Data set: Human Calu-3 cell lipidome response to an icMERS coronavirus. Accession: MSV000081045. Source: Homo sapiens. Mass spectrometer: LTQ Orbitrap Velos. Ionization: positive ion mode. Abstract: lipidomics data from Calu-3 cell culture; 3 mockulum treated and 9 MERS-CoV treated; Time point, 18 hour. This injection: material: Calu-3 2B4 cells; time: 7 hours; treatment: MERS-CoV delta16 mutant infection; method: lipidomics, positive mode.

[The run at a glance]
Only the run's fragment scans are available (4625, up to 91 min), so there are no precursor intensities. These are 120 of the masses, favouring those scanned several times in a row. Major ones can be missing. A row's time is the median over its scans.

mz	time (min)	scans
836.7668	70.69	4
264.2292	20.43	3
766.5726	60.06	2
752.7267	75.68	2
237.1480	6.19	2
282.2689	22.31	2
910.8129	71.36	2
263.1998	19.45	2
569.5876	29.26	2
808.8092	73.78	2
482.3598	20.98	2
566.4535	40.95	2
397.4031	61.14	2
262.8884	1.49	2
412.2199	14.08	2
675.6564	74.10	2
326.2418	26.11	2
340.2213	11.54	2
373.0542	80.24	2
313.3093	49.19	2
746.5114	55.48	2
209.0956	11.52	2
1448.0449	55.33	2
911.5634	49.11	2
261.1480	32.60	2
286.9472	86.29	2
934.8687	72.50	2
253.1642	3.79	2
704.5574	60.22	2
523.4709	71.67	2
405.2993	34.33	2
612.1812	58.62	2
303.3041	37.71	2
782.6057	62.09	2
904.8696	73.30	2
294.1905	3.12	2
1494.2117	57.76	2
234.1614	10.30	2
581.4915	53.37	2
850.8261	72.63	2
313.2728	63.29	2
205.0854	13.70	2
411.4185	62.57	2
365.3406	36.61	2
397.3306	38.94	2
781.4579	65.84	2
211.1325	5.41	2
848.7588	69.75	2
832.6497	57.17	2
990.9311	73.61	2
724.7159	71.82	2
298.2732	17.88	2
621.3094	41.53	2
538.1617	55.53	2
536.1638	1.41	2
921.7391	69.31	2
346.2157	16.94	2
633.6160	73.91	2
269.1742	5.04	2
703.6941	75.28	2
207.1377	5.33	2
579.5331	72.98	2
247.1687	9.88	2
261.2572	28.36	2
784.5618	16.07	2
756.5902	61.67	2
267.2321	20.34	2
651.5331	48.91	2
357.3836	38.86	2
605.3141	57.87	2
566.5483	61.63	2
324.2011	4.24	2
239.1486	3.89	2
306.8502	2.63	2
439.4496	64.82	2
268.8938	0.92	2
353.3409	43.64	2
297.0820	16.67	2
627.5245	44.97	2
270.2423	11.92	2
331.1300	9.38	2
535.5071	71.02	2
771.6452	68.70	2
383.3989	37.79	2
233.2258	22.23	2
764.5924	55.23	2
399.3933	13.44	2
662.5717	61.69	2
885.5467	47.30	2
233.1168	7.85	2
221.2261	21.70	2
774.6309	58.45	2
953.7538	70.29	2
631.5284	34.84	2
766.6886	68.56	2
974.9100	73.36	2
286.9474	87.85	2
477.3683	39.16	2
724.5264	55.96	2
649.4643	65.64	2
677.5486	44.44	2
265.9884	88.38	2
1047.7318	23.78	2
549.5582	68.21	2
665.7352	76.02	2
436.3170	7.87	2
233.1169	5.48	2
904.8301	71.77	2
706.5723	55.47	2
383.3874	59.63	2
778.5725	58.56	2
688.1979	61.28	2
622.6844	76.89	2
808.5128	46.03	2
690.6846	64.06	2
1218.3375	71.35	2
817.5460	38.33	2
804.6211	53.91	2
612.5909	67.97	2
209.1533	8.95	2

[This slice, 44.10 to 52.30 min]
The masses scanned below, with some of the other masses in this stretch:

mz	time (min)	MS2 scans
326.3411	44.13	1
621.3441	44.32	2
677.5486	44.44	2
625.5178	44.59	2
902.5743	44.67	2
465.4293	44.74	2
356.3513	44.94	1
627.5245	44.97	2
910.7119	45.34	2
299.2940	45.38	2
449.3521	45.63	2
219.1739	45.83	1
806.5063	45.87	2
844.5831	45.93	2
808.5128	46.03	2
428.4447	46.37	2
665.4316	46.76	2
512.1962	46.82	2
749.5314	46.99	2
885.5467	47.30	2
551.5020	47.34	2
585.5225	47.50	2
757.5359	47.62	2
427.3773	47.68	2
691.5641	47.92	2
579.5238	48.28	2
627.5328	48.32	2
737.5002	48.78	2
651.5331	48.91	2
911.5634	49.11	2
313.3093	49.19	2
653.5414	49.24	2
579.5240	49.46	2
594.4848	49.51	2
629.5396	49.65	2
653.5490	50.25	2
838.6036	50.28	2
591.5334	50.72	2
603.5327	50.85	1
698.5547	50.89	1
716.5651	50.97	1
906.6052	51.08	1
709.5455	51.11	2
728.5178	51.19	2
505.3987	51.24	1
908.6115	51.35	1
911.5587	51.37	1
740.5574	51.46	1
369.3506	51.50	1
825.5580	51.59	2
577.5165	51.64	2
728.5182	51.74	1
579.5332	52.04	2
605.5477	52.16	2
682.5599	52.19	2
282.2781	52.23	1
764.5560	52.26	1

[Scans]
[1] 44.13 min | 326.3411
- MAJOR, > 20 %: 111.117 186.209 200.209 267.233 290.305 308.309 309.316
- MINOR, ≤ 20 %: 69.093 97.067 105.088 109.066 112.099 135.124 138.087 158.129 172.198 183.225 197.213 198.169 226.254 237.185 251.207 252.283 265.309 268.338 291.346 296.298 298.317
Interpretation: Tentative composition C21H44NO+. Much of the strong signal is not assigned to this ion.

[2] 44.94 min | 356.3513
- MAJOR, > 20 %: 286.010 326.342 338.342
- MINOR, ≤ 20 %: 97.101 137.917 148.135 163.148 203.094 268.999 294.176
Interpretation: The ion is C22H46NO2+.
Annotated peaks: 338.342 C22H44NO+ (loss of H2O) | 326.342 C21H44NO+ (loss of CH2O) | 163.148 C12H19+ | 97.101 C7H13+

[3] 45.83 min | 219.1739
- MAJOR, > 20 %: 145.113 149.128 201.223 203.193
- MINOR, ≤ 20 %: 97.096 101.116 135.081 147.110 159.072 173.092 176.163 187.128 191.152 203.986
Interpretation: Low-mass fragments fit 135.081 C9H11O+. Formula: undetermined. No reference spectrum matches.

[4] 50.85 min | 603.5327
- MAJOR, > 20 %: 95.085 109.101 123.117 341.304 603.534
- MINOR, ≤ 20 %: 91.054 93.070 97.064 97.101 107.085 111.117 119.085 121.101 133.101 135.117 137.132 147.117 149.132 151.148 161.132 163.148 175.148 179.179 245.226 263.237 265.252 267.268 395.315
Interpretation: Likely formula C39H72O5 ([M+H-H2O]+, ion C39H71O4+). Likely class: Glycerolipids.
Annotated peaks: 603.534 C39H71O4+ (precursor) | 395.315 C24H43O4+ | 341.304 C21H41O3+ | 267.268 C18H35O+ | 265.252 C18H33O+ | 263.237 C18H31O+ | 245.226 C18H29+ | 179.179 C13H23+ | 175.148 C13H19+ | 163.148 C12H19+ | 161.132 C12H17+ | 151.148 C11H19+ | 149.132 C11H17+ | 147.117 C11H15+ | 137.132 C10H17+ | 135.117 C10H15+ | 133.101 C10H13+ | 123.117 C9H15+ | 121.101 C9H13+ | 119.085 C9H11+ | 111.117 C8H15+ | 109.101 C8H13+ | 107.085 C8H11+ | 97.101 C7H13+ | 97.064 C6H9O+ | 95.085 C7H11+ | 93.070 C7H9+ | 91.054 C7H7+

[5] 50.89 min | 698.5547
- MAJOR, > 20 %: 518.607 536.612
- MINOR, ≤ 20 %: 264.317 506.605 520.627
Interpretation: Tentative composition C40H76NO8+. This scan alone may not settle the call. Much of the strong signal is not assigned to this ion.

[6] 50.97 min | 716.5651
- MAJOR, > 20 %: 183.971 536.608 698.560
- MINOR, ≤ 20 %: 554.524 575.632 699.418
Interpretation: Tentative composition C40H78NO9+. This scan alone may not settle the call.

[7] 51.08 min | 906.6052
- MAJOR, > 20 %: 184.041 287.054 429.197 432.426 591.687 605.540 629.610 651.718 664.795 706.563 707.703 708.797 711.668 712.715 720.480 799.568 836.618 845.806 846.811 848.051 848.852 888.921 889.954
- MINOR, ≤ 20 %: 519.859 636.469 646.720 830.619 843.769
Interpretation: Tentative composition C47H89NO13P+. This scan alone may not settle the call. Much of the strong signal is not assigned to this ion.

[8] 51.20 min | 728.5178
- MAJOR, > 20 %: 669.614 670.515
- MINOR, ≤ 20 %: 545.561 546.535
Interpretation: Likely formula C38H76NO8P ([M+Na]+, ion C38H76NNaO8P+). Likely class: Glycerophospholipids. This scan alone may not settle the call.
Annotated peaks: 545.561 C36H74NaO+

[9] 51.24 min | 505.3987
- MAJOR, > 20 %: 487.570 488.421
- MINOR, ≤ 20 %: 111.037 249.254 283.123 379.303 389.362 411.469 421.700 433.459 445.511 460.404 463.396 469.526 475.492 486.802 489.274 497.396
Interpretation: The ion is C30H53N2O4+. This scan alone may not settle the call. Much of the strong signal is not assigned to this ion.

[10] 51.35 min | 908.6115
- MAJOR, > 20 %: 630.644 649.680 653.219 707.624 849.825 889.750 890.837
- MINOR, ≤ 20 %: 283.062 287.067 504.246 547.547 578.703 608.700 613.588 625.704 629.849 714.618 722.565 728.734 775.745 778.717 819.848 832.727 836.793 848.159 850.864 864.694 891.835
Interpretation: Tentative composition C47H89NO13P+. The selected precursor is its M+2 isotope peak.

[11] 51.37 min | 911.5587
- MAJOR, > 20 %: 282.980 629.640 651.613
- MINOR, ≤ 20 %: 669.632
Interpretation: The ion is C47H85NaO13P+. This scan alone may not settle the call.

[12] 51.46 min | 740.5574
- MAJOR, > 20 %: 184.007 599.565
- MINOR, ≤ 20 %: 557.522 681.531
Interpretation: Tentatively the lipid PC 34:2 (C42H80NO8P, [M+H-H2O]+).
Annotated peaks: 599.565 C40H73NO2+•

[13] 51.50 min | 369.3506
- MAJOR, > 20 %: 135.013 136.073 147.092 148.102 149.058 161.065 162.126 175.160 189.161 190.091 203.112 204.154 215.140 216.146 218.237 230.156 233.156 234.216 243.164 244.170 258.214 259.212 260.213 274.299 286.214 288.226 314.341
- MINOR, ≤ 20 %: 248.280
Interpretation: The ion is C27H45+. This scan alone may not settle the call. Much of the strong signal is not assigned to this ion.

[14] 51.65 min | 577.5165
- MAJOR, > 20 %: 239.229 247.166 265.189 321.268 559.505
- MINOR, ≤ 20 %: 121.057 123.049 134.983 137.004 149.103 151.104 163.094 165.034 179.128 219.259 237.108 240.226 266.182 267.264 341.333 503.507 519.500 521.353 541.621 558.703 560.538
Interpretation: The ion is C37H69O4+. This scan alone may not settle the call. Much of the strong signal is not assigned to this ion.

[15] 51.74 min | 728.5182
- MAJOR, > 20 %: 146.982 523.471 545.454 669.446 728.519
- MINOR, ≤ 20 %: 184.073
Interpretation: Likely formula C38H76NO8P ([M+Na]+, ion C38H76NNaO8P+). Likely class: Glycerophospholipids.
Annotated peaks: 728.519 C38H76NNaO8P+ (precursor) | 669.446 C35H67NaO8P+ (loss of C3H9N) | 523.471 C33H63O4+ | 146.982 C2H5NaO4P+

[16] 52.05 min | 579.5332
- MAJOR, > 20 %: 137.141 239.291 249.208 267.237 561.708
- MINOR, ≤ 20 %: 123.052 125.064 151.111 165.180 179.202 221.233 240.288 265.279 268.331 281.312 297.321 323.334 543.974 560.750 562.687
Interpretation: The ion is C37H71O4+. This scan alone may not settle the call. Much of the strong signal is not assigned to this ion.

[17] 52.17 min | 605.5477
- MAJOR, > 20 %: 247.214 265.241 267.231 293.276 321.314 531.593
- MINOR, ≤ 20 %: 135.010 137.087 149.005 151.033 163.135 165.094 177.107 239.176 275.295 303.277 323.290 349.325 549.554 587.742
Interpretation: Tentative composition C39H73O4+. This scan alone may not settle the call. Much of the strong signal is not assigned to this ion.

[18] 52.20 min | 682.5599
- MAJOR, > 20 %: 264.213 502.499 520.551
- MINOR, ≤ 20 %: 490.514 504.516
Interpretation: Likely inorganic or metal-containing ion. This scan alone may not settle the call.

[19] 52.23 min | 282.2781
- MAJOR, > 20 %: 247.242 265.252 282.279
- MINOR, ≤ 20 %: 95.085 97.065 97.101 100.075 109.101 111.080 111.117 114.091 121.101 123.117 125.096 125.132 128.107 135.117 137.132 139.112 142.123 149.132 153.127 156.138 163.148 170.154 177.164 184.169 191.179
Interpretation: Tentatively the lipid FA 18:1 amide (C18H35NO, [M+H]+).
Annotated peaks: 282.279 C18H36NO+ (precursor) | 265.252 C18H33O+ (loss of NH3) | 247.242 C18H31+ (loss of H2O + NH3) | 184.169 C11H22NO+ (loss of C7H14) | 170.154 C10H20NO+ | 156.138 C9H18NO+ | 153.127 C10H17O+ | 149.132 C11H17+ | 142.123 C8H16NO+ | 139.112 C9H15O+ | 137.132 C10H17+ | 135.117 C10H15+ | 128.107 C7H14NO+ | 125.132 C9H17+ | 125.096 C8H13O+ | 123.117 C9H15+ | 121.101 C9H13+ | 114.091 C6H12NO+ | 111.117 C8H15+ | 111.080 C7H11O+ | 109.101 C8H13+ | 100.075 C5H10NO+ | 97.101 C7H13+ | 97.065 C6H9O+ | 95.085 C7H11+

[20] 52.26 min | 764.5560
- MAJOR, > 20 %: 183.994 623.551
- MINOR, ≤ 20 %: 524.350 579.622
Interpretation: Tentative composition C44H79NO7P+. This ion alone may not settle the call.
Annotated peaks: 623.551 C39H76O3P+ | 524.350 C29H51NO5P+

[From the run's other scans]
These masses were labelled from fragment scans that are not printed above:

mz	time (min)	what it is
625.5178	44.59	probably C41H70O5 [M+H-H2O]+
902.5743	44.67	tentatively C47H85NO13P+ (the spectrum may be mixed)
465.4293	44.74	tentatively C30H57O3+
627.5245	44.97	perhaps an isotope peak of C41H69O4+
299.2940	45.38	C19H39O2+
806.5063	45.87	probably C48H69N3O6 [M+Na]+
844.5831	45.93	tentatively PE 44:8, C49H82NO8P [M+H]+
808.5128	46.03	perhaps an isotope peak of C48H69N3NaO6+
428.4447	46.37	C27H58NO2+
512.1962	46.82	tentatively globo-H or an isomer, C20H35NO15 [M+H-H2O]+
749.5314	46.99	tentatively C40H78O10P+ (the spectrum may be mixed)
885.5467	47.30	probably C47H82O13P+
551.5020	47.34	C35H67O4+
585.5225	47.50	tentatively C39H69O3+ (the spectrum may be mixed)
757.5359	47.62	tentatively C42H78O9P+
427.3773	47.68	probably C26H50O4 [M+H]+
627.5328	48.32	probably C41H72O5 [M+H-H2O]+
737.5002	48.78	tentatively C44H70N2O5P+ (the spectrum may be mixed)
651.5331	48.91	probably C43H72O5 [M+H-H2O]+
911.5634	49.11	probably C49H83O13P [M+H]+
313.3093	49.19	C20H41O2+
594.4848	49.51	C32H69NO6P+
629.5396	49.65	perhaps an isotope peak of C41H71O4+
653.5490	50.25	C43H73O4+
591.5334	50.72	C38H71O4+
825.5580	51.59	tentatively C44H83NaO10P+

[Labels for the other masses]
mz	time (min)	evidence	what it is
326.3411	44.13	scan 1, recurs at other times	tentatively C21H44NO+ (the spectrum may be mixed) (perhaps background, or a peak's tail)
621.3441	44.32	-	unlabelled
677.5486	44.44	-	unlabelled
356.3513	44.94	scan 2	C22H46NO2+
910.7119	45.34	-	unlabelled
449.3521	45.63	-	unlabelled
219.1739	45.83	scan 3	unlabelled
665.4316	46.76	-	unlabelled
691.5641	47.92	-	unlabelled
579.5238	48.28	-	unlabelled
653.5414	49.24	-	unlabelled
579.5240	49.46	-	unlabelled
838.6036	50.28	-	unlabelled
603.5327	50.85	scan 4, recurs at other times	probably C39H72O5 [M+H-H2O]+ (perhaps background, or a peak's tail)
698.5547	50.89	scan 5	tentatively C40H76NO8+ (the spectrum may be mixed)
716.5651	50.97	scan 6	tentatively C40H78NO9+
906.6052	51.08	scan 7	tentatively C47H89NO13P+ (the spectrum may be mixed)
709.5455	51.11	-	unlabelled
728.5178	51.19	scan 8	probably C38H76NO8P [M+Na]+
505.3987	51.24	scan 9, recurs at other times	probably C30H53N2O4+ (the spectrum may be mixed) (perhaps background, or a peak's tail)
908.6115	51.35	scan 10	perhaps an isotope peak of C47H89NO13P+
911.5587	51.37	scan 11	probably C47H85NaO13P+
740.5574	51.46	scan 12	tentatively PC 34:2, C42H80NO8P [M+H-H2O]+
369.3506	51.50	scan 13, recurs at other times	probably C27H45+ (the spectrum may be mixed) (perhaps background, or a peak's tail)
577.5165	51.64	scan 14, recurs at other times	probably C37H69O4+ (the spectrum may be mixed) (perhaps background, or a peak's tail)
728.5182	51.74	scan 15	probably C38H76NO8P [M+Na]+
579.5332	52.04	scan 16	probably C37H71O4+ (the spectrum may be mixed)
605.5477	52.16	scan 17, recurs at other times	tentatively C39H73O4+ (the spectrum may be mixed) (perhaps background, or a peak's tail)
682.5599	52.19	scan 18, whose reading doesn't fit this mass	unlabelled
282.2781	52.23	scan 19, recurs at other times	tentatively FA 18:1 amide, C18H35NO [M+H]+, usually a lab contaminant (perhaps background, or a peak's tail)
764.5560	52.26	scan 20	tentatively C44H79NO7P+